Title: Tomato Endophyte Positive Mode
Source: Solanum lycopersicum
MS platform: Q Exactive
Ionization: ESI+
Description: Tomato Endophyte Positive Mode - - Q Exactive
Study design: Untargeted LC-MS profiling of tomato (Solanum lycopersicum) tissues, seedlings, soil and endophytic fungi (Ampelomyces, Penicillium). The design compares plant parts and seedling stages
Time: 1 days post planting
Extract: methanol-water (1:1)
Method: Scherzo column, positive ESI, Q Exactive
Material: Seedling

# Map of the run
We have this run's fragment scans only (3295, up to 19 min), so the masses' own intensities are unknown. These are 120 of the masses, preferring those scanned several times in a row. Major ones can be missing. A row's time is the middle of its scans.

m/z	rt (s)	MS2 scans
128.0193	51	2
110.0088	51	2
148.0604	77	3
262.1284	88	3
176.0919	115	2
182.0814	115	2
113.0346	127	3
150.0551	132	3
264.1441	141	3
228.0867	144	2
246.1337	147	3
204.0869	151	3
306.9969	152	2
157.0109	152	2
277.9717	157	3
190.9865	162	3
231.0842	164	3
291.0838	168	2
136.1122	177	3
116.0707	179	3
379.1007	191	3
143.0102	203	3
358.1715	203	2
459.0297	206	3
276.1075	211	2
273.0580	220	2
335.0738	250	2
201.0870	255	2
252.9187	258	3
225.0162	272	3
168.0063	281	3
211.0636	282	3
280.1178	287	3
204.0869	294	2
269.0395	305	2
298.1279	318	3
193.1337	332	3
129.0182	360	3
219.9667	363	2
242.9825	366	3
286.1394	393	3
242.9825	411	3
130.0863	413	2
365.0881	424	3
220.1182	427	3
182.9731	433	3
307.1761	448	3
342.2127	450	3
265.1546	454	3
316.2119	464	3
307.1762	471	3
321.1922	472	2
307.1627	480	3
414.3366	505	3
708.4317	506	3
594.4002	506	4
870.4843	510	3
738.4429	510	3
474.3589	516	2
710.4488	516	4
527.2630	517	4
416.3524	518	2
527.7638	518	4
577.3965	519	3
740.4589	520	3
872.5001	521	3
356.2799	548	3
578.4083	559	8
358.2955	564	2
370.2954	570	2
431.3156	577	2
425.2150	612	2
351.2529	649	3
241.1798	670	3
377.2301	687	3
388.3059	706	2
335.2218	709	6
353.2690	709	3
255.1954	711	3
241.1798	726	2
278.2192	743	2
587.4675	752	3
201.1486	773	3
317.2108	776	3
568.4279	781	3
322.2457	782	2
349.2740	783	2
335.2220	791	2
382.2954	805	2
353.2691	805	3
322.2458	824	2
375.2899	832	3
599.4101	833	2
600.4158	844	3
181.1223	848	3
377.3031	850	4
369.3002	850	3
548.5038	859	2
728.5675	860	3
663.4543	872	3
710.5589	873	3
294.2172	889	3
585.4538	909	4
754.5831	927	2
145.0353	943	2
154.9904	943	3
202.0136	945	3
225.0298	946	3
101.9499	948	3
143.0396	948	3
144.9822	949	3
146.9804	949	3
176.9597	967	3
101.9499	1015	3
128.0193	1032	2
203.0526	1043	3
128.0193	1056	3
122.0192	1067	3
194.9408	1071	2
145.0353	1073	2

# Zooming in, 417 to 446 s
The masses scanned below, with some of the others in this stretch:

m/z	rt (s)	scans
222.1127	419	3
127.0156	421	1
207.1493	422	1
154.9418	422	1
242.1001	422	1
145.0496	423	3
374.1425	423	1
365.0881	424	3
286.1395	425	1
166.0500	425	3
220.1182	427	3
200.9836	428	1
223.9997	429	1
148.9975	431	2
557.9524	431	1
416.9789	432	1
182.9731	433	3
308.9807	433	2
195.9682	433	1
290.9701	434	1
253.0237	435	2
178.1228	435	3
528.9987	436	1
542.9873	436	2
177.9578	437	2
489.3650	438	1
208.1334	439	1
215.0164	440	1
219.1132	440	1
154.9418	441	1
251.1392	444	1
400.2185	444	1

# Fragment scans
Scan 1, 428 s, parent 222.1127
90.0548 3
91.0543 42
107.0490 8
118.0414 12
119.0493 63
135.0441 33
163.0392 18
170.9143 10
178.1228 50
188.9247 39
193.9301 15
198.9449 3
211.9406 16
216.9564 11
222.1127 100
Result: Composition C12H16NO3+; not identified further. Estimated probability 1.00.
Peaks: 222.1127 C12H16NO3+ precursor | 178.1228 C11H16NO+ (loss of CO2) | 163.0392 C9H7O3+ (loss of C3H9N) | 135.0441 C8H7O2+ (loss of C4H9NO) | 119.0493 C8H7O+ | 118.0414 C8H6O+• | 107.0490 C7H7O+ | 91.0543 C7H7+ | 90.0548 C3H8NO2+

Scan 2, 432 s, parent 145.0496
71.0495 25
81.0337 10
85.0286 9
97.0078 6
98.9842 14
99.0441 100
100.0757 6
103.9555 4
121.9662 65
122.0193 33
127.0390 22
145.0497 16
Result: Composition C6H9O4+; not identified further. Estimated probability 1.00.
Peaks: 145.0497 C6H9O4+ precursor | 127.0390 C6H7O3+ (loss of H2O) | 99.0441 C5H7O2+ (loss of CH2O2) | 85.0286 C4H5O2+ (loss of C2H4O2) | 81.0337 C5H5O+ (loss of CH2O2 + H2O) | 71.0495 C4H7O+ (loss of C2H2O3)

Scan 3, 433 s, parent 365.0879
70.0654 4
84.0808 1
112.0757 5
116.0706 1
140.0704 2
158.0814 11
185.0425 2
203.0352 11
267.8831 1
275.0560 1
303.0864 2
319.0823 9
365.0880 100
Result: Neutral losses: CH2O2 to 319.0823, C6H10O5 to 203.0352. Candidate ion formulas, none certain: C18H13N4O5+, score 0.65. The first would be C18H12N4O5 as [M+H]+. Assuming C18H13N4O5+: fragment formulas: 319.0823 C17H11N4O3+, 303.0864 C17H11N4O2+. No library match.

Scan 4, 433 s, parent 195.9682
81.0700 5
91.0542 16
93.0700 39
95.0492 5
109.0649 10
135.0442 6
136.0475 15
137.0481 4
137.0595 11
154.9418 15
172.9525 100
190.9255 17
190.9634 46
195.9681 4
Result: No formula scored well. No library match.

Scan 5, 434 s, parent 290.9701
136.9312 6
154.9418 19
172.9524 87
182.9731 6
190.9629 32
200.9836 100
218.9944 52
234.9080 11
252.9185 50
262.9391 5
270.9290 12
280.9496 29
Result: Likely inorganic or metal-containing ion. Estimated probability 0.80.

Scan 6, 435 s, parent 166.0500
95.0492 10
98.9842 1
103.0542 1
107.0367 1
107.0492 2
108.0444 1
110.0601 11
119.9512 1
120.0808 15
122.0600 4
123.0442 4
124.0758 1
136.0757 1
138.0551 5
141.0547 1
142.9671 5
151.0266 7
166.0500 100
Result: Ion C8H8NO3+, likely [M+H]+ of C8H7NO3; structure open. Estimated probability 0.87.
Chance of each structure for C8H7NO3 [M+H]+: 27% Coixol, COc1ccc2nc(O)oc2c1 | 11% 5-methoxy-3H-1,3-benzoxazol-2-one, COc1ccc2oc(=O)[nH]c2c1 | 62% not listed
Peaks: 166.0500 C8H8NO3+ precursor | 151.0266 C7H5NO3+• | 138.0551 C7H8NO2+ (loss of CO) | 123.0442 C7H7O2+ (loss of HNCO) | 122.0600 C7H8NO+ (loss of CO2) | 110.0601 C6H8NO+ (loss of C2O2) | 108.0444 C6H6NO+ (loss of C2H2O2) | 107.0492 C7H7O+ (loss of CHNO2) | 95.0492 C6H7O+ (loss of C2HNO2)

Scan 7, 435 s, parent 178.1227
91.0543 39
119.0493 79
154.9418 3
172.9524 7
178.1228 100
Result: Composition C11H16NO+; not identified further. Estimated probability 1.00.
Chance of each structure for C11H16NO [M]+: 25% (2-formylphenyl)methyl-trimethylazanium, C[N+](C)(C)Cc1ccccc1C=O | 6% [(E)-2-(4-hydroxyphenyl)ethenyl]-trimethylazanium, C[N+](C)(C)C=Cc1ccc(O)cc1 | 5% trimethyl(phenacyl)azanium, C[N+](C)(C)CC(=O)c1ccccc1 | 4% trimethyl-(4-methylbenzoyl)azanium, Cc1ccc(C(=O)[N+](C)(C)C)cc1 | 60% not listed
Peaks: 178.1228 C11H16NO+ precursor | 119.0493 C8H7O+ (loss of C3H9N) | 91.0543 C7H7+ (loss of C4H9NO)

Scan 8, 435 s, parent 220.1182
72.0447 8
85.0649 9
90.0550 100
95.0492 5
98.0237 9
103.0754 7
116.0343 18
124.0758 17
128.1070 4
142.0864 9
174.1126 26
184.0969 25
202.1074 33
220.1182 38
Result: Level 2: pantothenic acid | C9H17NO5 | [M+H]+ | CC(C)(CO)C(O)C(=O)NCCC(=O)O.
Peaks: 220.1182 C9H18NO5+ precursor | 202.1074 C9H16NO4+ (loss of H2O) | 184.0969 C9H14NO3+ (loss of 2 H2O) | 174.1126 C8H16NO3+ (loss of CH2O2) | 142.0864 C7H12NO2+ (loss of C2H6O3) | 124.0758 C7H10NO+ | 116.0343 C4H6NO3+ | 103.0754 C5H11O2+ | 98.0237 C4H4NO2+ | 95.0492 C6H7O+ | 90.0550 C3H8NO2+ | 85.0649 C5H9O+ | 72.0447 C3H6NO+

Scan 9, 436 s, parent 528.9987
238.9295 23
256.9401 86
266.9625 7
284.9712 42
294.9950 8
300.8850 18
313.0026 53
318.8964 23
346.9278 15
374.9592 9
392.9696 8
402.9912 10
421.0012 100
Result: Likely inorganic or metal-containing ion. Estimated probability 0.80.

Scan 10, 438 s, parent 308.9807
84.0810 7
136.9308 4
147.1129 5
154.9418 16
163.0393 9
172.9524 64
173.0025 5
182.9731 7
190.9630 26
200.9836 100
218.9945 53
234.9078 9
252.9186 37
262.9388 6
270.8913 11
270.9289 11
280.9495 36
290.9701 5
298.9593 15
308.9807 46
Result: Likely inorganic or metal-containing ion. Estimated probability 0.80.

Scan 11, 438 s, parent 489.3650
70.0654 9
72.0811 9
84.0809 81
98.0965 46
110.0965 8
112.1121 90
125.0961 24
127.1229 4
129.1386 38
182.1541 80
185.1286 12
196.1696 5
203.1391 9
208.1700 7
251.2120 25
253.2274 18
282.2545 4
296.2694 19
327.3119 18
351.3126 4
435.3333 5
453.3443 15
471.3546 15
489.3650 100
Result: Ion C24H49N4O6+, likely [M+H]+ of C24H48N4O6; structure open. Estimated probability 0.86.
Peaks: 489.3650 C24H49N4O6+ precursor | 471.3546 C24H47N4O5+ (loss of H2O) | 453.3443 C24H45N4O4+ (loss of 2 H2O) | 435.3333 C24H43N4O3+ (loss of 3 H2O) | 351.3126 C20H39N4O+ | 327.3119 C18H39N4O+ | 296.2694 C17H34N3O+ | 282.2545 C16H32N3O+ | 253.2274 C15H29N2O+ | 251.2120 C15H27N2O+ | 208.1700 C13H22NO+ | 203.1391 C9H19N2O3+ | 196.1696 C12H22NO+ | 185.1286 C9H17N2O2+ | 182.1541 C11H20NO+ | 129.1386 C7H17N2+ | 127.1229 C7H15N2+ | 125.0961 C8H13O+ | 112.1121 C7H14N+ | 110.0965 C7H12N+ | 98.0965 C6H12N+ | 84.0809 C5H10N+ | 72.0811 C4H10N+ | 70.0654 C4H8N+

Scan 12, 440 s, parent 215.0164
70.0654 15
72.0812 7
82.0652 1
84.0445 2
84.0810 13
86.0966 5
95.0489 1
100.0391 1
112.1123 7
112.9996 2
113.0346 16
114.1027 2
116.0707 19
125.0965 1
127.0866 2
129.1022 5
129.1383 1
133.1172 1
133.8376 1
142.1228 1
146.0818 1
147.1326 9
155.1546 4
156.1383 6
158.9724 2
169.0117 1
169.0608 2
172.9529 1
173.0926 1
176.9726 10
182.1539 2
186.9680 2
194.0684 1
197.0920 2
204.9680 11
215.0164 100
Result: Likely inorganic or metal-containing ion. This scan alone may not settle the call. Estimated probability 0.78.

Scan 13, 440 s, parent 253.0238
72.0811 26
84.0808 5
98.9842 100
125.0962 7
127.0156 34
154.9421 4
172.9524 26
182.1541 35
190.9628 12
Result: Best ion formula, uncertain: C4H15O8P2+. Estimated probability 0.84. Class: Organic phosphoric acids and derivatives.
Peaks: 127.0156 C2H8O4P+ | 98.9842 H4O4P+

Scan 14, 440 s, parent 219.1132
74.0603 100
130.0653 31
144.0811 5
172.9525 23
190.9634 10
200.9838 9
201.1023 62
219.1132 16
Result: Ion C12H15N2O2+, likely [M+H]+ of C12H14N2O2; structure open. Estimated probability 0.99.
Chance of each structure for C12H14N2O2 [M+H]+: 56% 2-(2-hydroxyethylamino)-1-(1H-indol-3-yl)ethanone, O=C(CNCCO)c1c[nH]c2ccccc12 | 44% not listed
Peaks: 219.1132 C12H15N2O2+ precursor | 201.1023 C12H13N2O+ (loss of H2O) | 144.0811 C10H10N+ (loss of C2H5NO2) | 130.0653 C9H8N+ (loss of C3H7NO2) | 74.0603 C3H8NO+

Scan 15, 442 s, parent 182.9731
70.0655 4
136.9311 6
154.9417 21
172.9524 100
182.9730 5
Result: Likely inorganic or metal-containing ion. Estimated probability 0.80.

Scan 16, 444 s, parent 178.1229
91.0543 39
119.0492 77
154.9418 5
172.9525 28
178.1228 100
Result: Composition C11H16NO+; not identified further. Estimated probability 1.00.
Chance of each structure for C11H16NO [M]+: 25% (2-formylphenyl)methyl-trimethylazanium, C[N+](C)(C)Cc1ccccc1C=O | 6% [(E)-2-(4-hydroxyphenyl)ethenyl]-trimethylazanium, C[N+](C)(C)C=Cc1ccc(O)cc1 | 5% trimethyl(phenacyl)azanium, C[N+](C)(C)CC(=O)c1ccccc1 | 4% trimethyl-(4-methylbenzoyl)azanium, Cc1ccc(C(=O)[N+](C)(C)C)cc1 | 60% not listed
Peaks: 178.1228 C11H16NO+ precursor | 119.0492 C8H7O+ (loss of C3H9N) | 91.0543 C7H7+ (loss of C4H9NO)

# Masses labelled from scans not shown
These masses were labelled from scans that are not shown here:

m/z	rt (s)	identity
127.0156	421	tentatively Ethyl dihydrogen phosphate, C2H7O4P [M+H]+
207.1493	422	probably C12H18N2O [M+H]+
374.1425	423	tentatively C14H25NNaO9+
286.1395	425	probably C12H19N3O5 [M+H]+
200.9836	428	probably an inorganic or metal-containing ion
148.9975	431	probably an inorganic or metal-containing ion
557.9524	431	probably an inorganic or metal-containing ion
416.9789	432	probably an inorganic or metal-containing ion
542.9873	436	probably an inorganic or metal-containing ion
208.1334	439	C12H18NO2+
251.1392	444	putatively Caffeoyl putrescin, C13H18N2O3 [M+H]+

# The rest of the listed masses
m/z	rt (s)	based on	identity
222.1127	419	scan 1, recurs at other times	C12H16NO3+ (perhaps background, or a peak's tail)
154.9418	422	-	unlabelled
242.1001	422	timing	probably [M+Na]+ of the molecule that gives 220.1182 (putatively pantothenic acid)
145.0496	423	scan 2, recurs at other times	C6H9O4+ (perhaps background, or a peak's tail)
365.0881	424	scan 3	unlabelled
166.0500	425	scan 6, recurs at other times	probably C8H7NO3 [M+H]+ (perhaps background, or a peak's tail)
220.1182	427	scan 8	putatively pantothenic acid, C9H17NO5 [M+H]+
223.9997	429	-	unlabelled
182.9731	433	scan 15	probably an inorganic or metal-containing ion
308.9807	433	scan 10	probably an inorganic or metal-containing ion
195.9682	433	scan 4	unlabelled
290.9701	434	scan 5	probably an inorganic or metal-containing ion
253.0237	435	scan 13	tentatively C4H15O8P2+
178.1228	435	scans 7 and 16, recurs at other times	C11H16NO+ (perhaps background, or a peak's tail)
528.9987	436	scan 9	probably an inorganic or metal-containing ion
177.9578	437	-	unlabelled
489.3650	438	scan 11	probably C24H48N4O6 [M+H]+
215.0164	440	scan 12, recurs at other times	probably an inorganic or metal-containing ion (perhaps background, or a peak's tail)
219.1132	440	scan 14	probably C12H14N2O2 [M+H]+
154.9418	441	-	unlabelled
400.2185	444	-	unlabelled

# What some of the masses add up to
- At 427 s, 2 masses probably come from one molecule, putatively pantothenic acid (C9H17NO5): 220.1182 [M+H]+ and 242.1001 [M+Na]+.